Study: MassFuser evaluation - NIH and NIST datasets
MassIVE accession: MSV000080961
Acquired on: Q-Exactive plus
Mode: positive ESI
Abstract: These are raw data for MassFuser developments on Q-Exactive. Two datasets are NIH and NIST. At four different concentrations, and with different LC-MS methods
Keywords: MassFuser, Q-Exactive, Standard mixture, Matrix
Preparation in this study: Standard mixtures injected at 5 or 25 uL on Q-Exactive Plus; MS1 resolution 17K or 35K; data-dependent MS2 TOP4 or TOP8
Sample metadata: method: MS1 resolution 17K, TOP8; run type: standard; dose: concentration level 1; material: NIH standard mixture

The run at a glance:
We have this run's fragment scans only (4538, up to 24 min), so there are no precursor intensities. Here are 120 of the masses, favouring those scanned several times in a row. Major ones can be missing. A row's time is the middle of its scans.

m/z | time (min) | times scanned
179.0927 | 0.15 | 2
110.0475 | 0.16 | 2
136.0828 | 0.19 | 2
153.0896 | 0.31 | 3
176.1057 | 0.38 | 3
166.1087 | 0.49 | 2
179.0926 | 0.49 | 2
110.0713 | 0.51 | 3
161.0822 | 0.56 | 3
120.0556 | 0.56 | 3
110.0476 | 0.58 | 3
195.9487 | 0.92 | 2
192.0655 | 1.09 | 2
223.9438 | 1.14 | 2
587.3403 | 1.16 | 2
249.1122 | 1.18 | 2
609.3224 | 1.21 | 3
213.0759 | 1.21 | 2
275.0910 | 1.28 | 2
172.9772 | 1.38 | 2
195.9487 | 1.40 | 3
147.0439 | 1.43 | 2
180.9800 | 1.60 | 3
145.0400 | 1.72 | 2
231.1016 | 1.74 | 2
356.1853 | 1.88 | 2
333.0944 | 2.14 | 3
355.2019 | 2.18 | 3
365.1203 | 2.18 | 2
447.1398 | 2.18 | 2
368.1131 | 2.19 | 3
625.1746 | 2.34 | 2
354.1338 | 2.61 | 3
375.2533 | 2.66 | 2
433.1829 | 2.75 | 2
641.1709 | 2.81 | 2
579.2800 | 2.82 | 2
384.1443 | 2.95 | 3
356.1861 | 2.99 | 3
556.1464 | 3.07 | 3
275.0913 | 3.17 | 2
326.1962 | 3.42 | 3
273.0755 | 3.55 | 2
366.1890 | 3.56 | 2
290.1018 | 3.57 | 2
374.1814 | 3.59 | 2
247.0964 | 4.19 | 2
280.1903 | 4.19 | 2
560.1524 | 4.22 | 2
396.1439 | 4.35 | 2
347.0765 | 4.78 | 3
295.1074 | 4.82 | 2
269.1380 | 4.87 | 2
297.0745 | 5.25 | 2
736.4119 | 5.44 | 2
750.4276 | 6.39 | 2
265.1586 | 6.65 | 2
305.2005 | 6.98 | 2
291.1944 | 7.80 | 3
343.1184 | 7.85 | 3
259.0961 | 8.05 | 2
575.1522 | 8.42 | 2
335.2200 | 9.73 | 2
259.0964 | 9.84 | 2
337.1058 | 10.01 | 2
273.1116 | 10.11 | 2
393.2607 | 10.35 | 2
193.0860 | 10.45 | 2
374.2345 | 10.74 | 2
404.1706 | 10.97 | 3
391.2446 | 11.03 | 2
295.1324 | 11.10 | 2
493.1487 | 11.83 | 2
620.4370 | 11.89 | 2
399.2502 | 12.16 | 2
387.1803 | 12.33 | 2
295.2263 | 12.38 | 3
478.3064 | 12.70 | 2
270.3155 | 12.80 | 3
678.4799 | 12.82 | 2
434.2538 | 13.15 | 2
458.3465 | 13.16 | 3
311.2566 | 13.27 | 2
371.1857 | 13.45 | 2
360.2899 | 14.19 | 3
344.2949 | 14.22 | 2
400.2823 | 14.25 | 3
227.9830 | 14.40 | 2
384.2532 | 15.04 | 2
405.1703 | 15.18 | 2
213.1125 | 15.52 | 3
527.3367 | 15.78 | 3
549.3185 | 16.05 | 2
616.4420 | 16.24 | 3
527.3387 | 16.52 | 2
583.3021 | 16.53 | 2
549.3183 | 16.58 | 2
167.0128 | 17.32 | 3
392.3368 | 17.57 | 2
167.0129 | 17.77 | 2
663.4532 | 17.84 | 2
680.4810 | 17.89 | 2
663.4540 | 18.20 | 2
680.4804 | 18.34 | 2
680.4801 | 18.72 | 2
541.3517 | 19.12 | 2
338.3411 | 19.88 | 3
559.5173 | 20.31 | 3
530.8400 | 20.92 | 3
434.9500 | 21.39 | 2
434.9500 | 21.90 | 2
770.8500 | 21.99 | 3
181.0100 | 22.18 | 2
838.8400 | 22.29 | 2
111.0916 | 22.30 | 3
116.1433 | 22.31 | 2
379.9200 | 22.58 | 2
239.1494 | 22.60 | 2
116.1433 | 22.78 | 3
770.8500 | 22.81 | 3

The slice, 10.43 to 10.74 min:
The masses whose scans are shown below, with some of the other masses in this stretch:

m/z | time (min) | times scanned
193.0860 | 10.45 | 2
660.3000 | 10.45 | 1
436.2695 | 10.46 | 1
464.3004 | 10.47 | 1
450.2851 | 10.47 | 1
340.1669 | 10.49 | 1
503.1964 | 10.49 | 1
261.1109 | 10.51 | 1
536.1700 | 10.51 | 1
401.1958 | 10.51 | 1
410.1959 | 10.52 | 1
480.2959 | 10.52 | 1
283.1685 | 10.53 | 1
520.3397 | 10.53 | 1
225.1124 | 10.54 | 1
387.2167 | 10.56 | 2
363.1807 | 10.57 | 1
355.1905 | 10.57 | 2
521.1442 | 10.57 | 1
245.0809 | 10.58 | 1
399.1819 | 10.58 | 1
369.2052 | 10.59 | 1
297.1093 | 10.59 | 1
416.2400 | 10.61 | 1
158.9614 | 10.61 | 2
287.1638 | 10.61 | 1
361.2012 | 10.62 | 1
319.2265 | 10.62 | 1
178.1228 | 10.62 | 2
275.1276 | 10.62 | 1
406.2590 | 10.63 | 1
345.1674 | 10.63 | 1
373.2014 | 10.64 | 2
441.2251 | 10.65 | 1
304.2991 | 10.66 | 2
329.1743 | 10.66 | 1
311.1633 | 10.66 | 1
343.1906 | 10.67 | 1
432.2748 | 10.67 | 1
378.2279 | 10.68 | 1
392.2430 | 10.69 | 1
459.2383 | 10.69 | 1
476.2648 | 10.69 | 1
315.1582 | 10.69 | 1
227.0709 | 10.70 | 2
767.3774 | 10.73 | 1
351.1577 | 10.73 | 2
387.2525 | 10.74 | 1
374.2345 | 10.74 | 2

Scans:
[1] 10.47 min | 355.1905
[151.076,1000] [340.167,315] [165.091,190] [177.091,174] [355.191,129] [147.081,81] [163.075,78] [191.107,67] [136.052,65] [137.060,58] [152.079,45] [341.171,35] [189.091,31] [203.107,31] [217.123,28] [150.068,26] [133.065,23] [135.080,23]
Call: Composition C22H27O4+; not identified further.
Peak assignments:
137.060 = C8H9O2+
147.081 = C10H11O+
151.076 = C9H11O2+
163.075 = C10H11O2+
165.091 = C10H13O2+
177.091 = C11H13O2+
191.107 = C12H15O2+
340.167 = C21H24O4+•
355.191 = C22H27O4+ (precursor)

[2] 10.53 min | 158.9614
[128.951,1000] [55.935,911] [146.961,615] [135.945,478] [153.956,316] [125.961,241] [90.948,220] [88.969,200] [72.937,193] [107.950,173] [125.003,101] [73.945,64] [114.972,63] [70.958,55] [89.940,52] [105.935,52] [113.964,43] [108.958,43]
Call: Likely salt cluster ion.

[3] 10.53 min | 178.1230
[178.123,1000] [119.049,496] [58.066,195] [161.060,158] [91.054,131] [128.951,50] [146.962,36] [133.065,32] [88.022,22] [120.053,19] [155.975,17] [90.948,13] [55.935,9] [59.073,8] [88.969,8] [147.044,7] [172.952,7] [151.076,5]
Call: Composition C11H16NO+; not identified further.
Peak assignments:
58.066 = C3H8N+
91.054 = C7H7+
119.049 = C8H7O+
133.065 = C9H9O+
178.123 = C11H16NO+ (precursor)
Candidates for C11H16NO [M]+, with the chance of each:
(3-formylphenyl)methyl-trimethylazanium, C[N+](C)(C)Cc1cccc(C=O)c1, p=34%
(2-formylphenyl)methyl-trimethylazanium, C[N+](C)(C)Cc1ccccc1C=O, p=27%
trimethyl(phenacyl)azanium, C[N+](C)(C)CC(=O)c1ccccc1, p=16%
(4-formylphenyl)methyl-trimethylazanium, C[N+](C)(C)Cc1ccc(C=O)cc1, p=4%
something else, p=19%

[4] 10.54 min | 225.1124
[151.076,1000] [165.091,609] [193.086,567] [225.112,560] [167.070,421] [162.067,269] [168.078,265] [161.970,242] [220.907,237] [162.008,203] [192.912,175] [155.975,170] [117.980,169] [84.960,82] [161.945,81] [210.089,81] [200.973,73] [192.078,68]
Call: Composition C12H17O4+; not identified further.
Peak assignments:
151.076 = C9H11O2+
162.067 = C10H10O2+•
165.091 = C10H13O2+
167.070 = C9H11O3+
168.078 = C9H12O3+•
193.086 = C11H13O3+
225.112 = C12H17O4+ (precursor)

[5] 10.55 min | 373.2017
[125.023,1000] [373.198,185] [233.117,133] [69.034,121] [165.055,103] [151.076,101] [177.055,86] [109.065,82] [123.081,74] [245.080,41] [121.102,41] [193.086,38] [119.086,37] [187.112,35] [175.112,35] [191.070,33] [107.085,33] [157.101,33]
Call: Composition C22H29O5+; not identified further.
Peak assignments:
69.034 = C4H5O+
109.065 = C7H9O+
121.102 = C9H13+
123.081 = C8H11O+
125.023 = C6H5O3+
151.076 = C9H11O2+
165.055 = C9H9O3+
177.055 = C10H9O3+
233.117 = C14H17O3+
245.080 = C14H13O4+
373.198 = C22H29O5+ (precursor)

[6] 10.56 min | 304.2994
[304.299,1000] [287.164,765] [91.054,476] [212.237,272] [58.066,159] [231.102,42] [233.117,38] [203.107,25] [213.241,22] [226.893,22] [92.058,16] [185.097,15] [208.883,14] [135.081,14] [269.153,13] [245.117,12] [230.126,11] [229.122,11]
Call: Likely Benzododecinium, CCCCCCCCCCCC[N+](C)(C)Cc1ccccc1 or a close isomer (C21H38N, [M]+).
Peak assignments:
58.066 = C3H8N+
91.054 = C7H7+
212.237 = C14H30N+
304.299 = C21H38N+ (precursor)

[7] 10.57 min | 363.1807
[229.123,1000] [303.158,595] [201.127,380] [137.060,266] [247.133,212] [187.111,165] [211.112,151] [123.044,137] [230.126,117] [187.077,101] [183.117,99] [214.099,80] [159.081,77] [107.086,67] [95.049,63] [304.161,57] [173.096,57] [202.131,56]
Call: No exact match. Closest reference: a known compound, CC(=O)OC1CCC(C)C2(C)C(OC(C)=O)c3c(C)coc3C(=O)C12 ([M+H]+ 349.1646), shifted by +14.0157 (+CH2). Likely C20H26O6, observed as [M+H]+. Treat the relationship as a lead only.
Peak assignments:
95.049 = C6H7O+
107.086 = C8H11+
123.044 = C7H7O2+
137.060 = C8H9O2+
159.081 = C11H11O+
173.096 = C12H13O+
183.117 = C14H15+
187.111 = C13H15O+
201.127 = C14H17O+
211.112 = C15H15O+
229.123 = C15H17O2+
247.133 = C15H19O3+
303.158 = C18H23O4+

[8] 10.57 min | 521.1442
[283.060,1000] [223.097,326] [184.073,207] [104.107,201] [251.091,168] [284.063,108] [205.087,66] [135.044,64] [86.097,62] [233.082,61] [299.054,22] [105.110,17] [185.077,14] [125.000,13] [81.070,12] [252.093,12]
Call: Ion formula probably C28H25O10+.
Peak assignments:
135.044 = C8H7O2+
205.087 = C12H13O3+
223.097 = C12H15O4+
233.082 = C13H13O4+
251.091 = C13H15O5+
283.060 = C16H11O5+

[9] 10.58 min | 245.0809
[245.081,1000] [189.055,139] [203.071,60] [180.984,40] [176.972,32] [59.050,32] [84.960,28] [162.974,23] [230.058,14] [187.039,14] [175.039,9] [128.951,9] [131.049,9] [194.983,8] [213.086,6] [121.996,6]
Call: Composition C14H13O4+; not identified further.
Peak assignments:
59.050 = C3H7O+
131.049 = C9H7O+
175.039 = C10H7O3+
187.039 = C11H7O3+
189.055 = C11H9O3+
203.071 = C12H11O3+
230.058 = C13H10O4+•
245.081 = C14H13O4+ (precursor)

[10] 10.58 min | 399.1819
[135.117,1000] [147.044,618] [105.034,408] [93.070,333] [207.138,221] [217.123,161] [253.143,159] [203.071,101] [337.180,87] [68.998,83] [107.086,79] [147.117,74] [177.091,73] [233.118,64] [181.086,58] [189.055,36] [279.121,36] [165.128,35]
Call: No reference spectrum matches. Formula candidates: C23H27O6+ 0.23. Fragments with one fitting formula: 147.117 C11H15+, 135.117 C10H15+, 107.086 C8H11+, 93.070 C7H9+.

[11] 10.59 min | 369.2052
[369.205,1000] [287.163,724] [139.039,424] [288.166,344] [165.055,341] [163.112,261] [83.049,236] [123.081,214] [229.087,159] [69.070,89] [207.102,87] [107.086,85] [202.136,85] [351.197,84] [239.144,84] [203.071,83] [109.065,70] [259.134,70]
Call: Ion formula probably C23H29O4+.
Peak assignments:
69.070 = C5H9+
83.049 = C5H7O+
107.086 = C8H11+
109.065 = C7H9O+
123.081 = C8H11O+
139.039 = C7H7O3+
163.112 = C11H15O+
165.055 = C9H9O3+
202.136 = C14H18O+•
203.071 = C12H11O3+
207.102 = C12H15O3+
229.087 = C14H13O3+
239.144 = C17H19O+
259.134 = C16H19O3+
287.163 = C18H23O3+
351.197 = C23H27O3+
369.205 = C23H29O4+ (precursor)

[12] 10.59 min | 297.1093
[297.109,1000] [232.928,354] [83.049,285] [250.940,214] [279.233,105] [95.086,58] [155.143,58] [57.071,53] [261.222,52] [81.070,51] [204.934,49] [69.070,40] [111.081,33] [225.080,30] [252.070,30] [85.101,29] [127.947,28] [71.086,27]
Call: Composition C16H18NaO4+; not identified further. This ion alone may not settle the call.

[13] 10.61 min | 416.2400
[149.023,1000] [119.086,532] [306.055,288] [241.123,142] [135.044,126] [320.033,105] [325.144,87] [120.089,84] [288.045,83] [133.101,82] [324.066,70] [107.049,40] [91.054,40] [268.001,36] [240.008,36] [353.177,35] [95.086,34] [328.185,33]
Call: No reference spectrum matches. No confident formula. Fragments with one fitting formula: 133.101 C10H13+, 119.086 C9H11+.

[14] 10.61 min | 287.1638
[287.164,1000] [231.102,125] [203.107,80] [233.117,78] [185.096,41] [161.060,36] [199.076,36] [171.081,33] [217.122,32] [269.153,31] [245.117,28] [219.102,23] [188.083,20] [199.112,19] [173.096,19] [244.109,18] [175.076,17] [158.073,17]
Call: Composition C18H23O3+; not identified further.
Peak assignments:
158.073 = C11H10O+•
161.060 = C10H9O2+
171.081 = C12H11O+
173.096 = C12H13O+
175.076 = C11H11O2+
185.096 = C13H13O+
188.083 = C12H12O2+•
199.076 = C13H11O2+
199.112 = C14H15O+
203.107 = C13H15O2+
217.122 = C14H17O2+
219.102 = C13H15O3+
231.102 = C14H15O3+
233.117 = C14H17O3+
244.109 = C15H16O3+•
245.117 = C15H17O3+
269.153 = C18H21O2+
287.164 = C18H23O3+ (precursor)

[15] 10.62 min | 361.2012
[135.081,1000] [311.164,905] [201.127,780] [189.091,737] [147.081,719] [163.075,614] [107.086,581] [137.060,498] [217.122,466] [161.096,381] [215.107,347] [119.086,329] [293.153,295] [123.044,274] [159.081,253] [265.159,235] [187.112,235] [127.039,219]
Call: Likely formula C21H28O5 ([M+H]+, ion C21H29O5+).
Peak assignments:
107.086 = C8H11+
119.086 = C9H11+
123.044 = C7H7O2+
127.039 = C6H7O3+
135.081 = C9H11O+
137.060 = C8H9O2+
147.081 = C10H11O+
159.081 = C11H11O+
161.096 = C11H13O+
163.075 = C10H11O2+
187.112 = C13H15O+
189.091 = C12H13O2+
201.127 = C14H17O+
215.107 = C14H15O2+
217.122 = C14H17O2+
265.159 = C19H21O+
293.153 = C20H21O2+
311.164 = C20H23O3+
Candidates for C21H28O5 [M+H]+, with the chance of each:
COC1(CC(C)=CCCC(C)=CC2CC(C)=CC(=O)O2)C=C(C)C(=O)O1 (in silico), p=8%
COC1(CC=C(C)CCC=C(C)C2CC=C(C)C(=O)O2)OC(=O)C=C1C (in silico), p=3%
COC1(C=C(C)CCCC(C)=CCCC2=CC(=O)OC2)C=C(C)C(=O)O1 (in silico), p=3%
something else, p=86%

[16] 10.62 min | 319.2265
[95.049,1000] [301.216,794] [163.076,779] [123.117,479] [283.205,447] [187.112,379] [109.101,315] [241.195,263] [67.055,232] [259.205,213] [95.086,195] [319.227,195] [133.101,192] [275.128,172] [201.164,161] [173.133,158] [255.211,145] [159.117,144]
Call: Composition C20H31O3+; not identified further.
Peak assignments:
67.055 = C5H7+
95.049 = C6H7O+
95.086 = C7H11+
109.101 = C8H13+
123.117 = C9H15+
133.101 = C10H13+
159.117 = C12H15+
163.076 = C10H11O2+
173.133 = C13H17+
187.112 = C13H15O+
201.164 = C15H21+
241.195 = C18H25+
255.211 = C19H27+
259.205 = C18H27O+
283.205 = C20H27O+
301.216 = C20H29O2+
319.227 = C20H31O3+ (precursor)
Candidates for C20H30O3 [M+H]+, with the chance of each:
Prehispanolone, CC1C(=O)CC2C(C)(C)CCCC2(C)C12CCC1(C=COC1)O2, p=14%
something else, p=86%

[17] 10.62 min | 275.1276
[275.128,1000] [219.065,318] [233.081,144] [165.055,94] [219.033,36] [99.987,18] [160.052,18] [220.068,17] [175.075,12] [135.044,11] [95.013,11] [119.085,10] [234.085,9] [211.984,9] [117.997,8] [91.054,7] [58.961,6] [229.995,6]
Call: Composition C16H19O4+; not identified further.
Peak assignments:
165.055 = C9H9O3+
219.065 = C12H11O4+
233.081 = C13H13O4+
275.128 = C16H19O4+ (precursor)

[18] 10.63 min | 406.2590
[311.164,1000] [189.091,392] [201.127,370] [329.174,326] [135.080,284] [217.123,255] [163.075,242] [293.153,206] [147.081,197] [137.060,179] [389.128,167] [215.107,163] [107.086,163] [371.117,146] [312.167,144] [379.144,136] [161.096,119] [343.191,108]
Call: Likely formula C23H32O5 ([M+NH4]+, ion C23H36NO5+).
Peak assignments:
107.086 = C8H11+
135.080 = C9H11O+
137.060 = C8H9O2+
147.081 = C10H11O+
161.096 = C11H13O+
163.075 = C10H11O2+
189.091 = C12H13O2+
201.127 = C14H17O+
215.107 = C14H15O2+
217.123 = C14H17O2+
293.153 = C20H21O2+
311.164 = C20H23O3+
329.174 = C20H25O4+
343.191 = C21H27O4+

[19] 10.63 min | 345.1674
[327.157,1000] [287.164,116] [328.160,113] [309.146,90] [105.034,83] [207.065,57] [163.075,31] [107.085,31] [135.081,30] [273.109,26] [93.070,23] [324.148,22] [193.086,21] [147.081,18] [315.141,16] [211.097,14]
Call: Likely formula C18H26O5 ([M+Na]+, ion C18H26NaO5+).
Peak assignments:
105.034 = C7H5O+
207.065 = C11H11O4+
287.164 = C18H23O3+
327.157 = C18H24NaO4+

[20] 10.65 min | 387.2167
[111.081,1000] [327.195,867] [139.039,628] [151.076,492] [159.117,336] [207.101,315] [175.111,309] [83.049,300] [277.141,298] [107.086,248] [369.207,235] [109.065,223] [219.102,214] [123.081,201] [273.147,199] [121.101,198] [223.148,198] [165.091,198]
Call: Composition C23H31O5+; not identified further.
Peak assignments:
83.049 = C5H7O+
107.086 = C8H11+
109.065 = C7H9O+
111.081 = C7H11O+
121.101 = C9H13+
123.081 = C8H11O+
139.039 = C7H7O3+
151.076 = C9H11O2+
159.117 = C12H15+
165.091 = C10H13O2+
175.111 = C12H15O+
207.101 = C12H15O3+
219.102 = C13H15O3+
223.148 = C17H19+
327.195 = C21H27O3+
369.207 = C23H29O4+

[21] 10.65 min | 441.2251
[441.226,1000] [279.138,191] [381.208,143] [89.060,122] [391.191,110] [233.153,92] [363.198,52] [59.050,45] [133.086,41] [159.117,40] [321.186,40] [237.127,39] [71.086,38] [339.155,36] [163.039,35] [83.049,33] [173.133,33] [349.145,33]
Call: Ion formula probably C24H34NaO6+. This scan alone may not settle the call.

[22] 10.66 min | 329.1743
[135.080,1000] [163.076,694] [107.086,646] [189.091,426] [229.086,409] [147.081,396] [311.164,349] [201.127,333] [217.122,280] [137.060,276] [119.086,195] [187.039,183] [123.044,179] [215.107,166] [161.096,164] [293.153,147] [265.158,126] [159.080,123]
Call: Composition C20H25O4+; not identified further.
Peak assignments:
107.086 = C8H11+
119.086 = C9H11+
123.044 = C7H7O2+
135.080 = C9H11O+
137.060 = C8H9O2+
147.081 = C10H11O+
159.080 = C11H11O+
161.096 = C11H13O+
163.076 = C10H11O2+
187.039 = C11H7O3+
189.091 = C12H13O2+
201.127 = C14H17O+
215.107 = C14H15O2+
217.122 = C14H17O2+
229.086 = C14H13O3+
265.158 = C19H21O+
293.153 = C20H21O2+
311.164 = C20H23O3+

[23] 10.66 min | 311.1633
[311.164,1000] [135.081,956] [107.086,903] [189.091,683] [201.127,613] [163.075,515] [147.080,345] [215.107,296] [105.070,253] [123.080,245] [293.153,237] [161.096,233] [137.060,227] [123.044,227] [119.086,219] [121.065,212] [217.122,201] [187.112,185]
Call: Composition C20H23O3+; not identified further.
Peak assignments:
105.070 = C8H9+
107.086 = C8H11+
119.086 = C9H11+
121.065 = C8H9O+
123.044 = C7H7O2+
123.080 = C8H11O+
135.081 = C9H11O+
137.060 = C8H9O2+
147.080 = C10H11O+
161.096 = C11H13O+
163.075 = C10H11O2+
187.112 = C13H15O+
189.091 = C12H13O2+
201.127 = C14H17O+
215.107 = C14H15O2+
217.122 = C14H17O2+
293.153 = C20H21O2+
311.164 = C20H23O3+ (precursor)

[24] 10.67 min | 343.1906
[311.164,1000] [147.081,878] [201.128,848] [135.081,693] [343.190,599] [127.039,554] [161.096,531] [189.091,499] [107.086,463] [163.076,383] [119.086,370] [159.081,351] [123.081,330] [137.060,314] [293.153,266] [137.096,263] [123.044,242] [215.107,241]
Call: Comes out with scan 15, and together they fit one molecule, C21H28O5, as [M+H]+ there and [M+H-H2O]+ here. That would make the ion C21H27O4+.
Peak assignments:
107.086 = C8H11+
119.086 = C9H11+
123.044 = C7H7O2+
123.081 = C8H11O+
127.039 = C6H7O3+
135.081 = C9H11O+
137.060 = C8H9O2+
137.096 = C9H13O+
147.081 = C10H11O+
159.081 = C11H11O+
161.096 = C11H13O+
163.076 = C10H11O2+
189.091 = C12H13O2+
201.128 = C14H17O+
215.107 = C14H15O2+
293.153 = C20H21O2+
311.164 = C20H23O3+
343.190 = C21H27O4+ (precursor)

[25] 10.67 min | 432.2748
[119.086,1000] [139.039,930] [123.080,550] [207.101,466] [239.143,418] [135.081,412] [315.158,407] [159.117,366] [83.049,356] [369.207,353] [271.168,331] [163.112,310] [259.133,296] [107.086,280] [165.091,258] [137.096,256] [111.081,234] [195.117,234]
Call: Composition C25H38NO5+; not identified further.
Peak assignments:
83.049 = C5H7O+
107.086 = C8H11+
111.081 = C7H11O+
119.086 = C9H11+
123.080 = C8H11O+
135.081 = C9H11O+
137.096 = C9H13O+
139.039 = C7H7O3+
159.117 = C12H15+
163.112 = C11H15O+
165.091 = C10H13O2+
195.117 = C15H15+
207.101 = C12H15O3+
239.143 = C17H19O+
259.133 = C16H19O3+
271.168 = C18H23O2+
369.207 = C23H29O4+

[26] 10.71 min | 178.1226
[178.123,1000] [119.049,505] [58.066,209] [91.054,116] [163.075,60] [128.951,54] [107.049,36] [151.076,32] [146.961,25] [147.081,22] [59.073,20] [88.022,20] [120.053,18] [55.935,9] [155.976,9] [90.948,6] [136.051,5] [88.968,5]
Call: Composition C11H16NO+; not identified further.
Peak assignments:
58.066 = C3H8N+
91.054 = C7H7+
107.049 = C7H7O+
119.049 = C8H7O+
147.081 = C10H11O+
178.123 = C11H16NO+ (precursor)
Candidates for C11H16NO [M]+, with the chance of each:
(3-formylphenyl)methyl-trimethylazanium, C[N+](C)(C)Cc1cccc(C=O)c1, p=34%
(2-formylphenyl)methyl-trimethylazanium, C[N+](C)(C)Cc1ccccc1C=O, p=27%
trimethyl(phenacyl)azanium, C[N+](C)(C)CC(=O)c1ccccc1, p=16%
(4-formylphenyl)methyl-trimethylazanium, C[N+](C)(C)Cc1ccc(C=O)cc1, p=4%
something else, p=19%

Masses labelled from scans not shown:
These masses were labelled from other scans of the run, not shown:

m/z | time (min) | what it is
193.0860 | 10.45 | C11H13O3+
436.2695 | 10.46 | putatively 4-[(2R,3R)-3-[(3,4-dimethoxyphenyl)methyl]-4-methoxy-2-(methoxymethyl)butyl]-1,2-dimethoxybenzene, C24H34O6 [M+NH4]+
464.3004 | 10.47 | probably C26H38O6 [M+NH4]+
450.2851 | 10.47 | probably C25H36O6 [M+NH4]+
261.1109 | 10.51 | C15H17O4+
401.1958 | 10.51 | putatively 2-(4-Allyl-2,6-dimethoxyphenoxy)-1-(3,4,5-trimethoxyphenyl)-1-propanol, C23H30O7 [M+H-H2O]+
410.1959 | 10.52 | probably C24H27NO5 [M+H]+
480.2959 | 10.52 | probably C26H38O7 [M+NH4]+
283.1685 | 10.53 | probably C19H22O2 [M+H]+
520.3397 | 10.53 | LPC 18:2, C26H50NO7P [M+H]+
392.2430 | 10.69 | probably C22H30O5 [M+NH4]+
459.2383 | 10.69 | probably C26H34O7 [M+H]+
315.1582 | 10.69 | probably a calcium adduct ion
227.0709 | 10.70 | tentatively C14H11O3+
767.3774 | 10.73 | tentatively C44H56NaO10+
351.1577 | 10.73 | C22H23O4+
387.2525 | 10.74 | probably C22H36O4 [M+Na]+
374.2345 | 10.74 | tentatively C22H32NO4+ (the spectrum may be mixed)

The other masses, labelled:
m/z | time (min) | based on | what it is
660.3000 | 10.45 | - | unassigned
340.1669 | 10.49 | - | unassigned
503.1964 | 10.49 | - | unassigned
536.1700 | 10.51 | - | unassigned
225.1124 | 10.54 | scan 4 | C12H17O4+
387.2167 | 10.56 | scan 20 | C23H31O5+
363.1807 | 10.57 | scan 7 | probably C20H26O6 [M+H]+
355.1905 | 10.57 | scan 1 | C22H27O4+
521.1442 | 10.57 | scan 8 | tentatively C28H25O10+
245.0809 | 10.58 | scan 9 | C14H13O4+
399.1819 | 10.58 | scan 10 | unassigned
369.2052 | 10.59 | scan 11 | tentatively C23H29O4+
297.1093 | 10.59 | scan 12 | probably C16H18NaO4+
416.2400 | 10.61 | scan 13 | unassigned
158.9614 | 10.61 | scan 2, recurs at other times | probably a salt cluster ion (perhaps background, or a peak's tail)
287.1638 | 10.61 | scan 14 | C18H23O3+
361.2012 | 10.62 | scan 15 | probably C21H28O5 [M+H]+
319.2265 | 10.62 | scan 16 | C20H31O3+
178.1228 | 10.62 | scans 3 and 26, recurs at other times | C11H16NO+ (perhaps background, or a peak's tail)
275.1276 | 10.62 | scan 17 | C16H19O4+
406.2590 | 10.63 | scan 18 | probably C23H32O5 [M+NH4]+
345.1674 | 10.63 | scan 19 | probably C18H26O5 [M+Na]+
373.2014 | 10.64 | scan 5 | C22H29O5+
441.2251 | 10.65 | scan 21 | tentatively C24H34NaO6+
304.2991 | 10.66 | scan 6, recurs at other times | likely Benzododecinium or an isomer, C21H38N [M]+, usually a lab contaminant (perhaps background, or a peak's tail)
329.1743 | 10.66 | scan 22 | C20H25O4+
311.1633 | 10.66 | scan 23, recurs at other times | C20H23O3+ (perhaps background, or a peak's tail)
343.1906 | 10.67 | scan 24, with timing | probably [M+H-H2O]+ of the molecule that gives 361.2012 (C21H28O5)
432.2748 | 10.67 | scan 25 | C25H38NO5+
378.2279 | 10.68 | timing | probably [M+NH4]+ of the molecule that gives 361.2012 (C21H28O5)
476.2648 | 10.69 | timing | probably [M+NH4]+ of the molecule that gives 459.2383 (C26H34O7)

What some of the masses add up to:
- At 10.62 min, 3 masses probably come from one molecule, C21H28O5: 361.2012 [M+H]+, 378.2279 [M+NH4]+ and 343.1906 [M+H-H2O]+.
- At 10.69 min, 2 masses probably come from one molecule, C26H34O7: 459.2383 [M+H]+ and 476.2648 [M+NH4]+.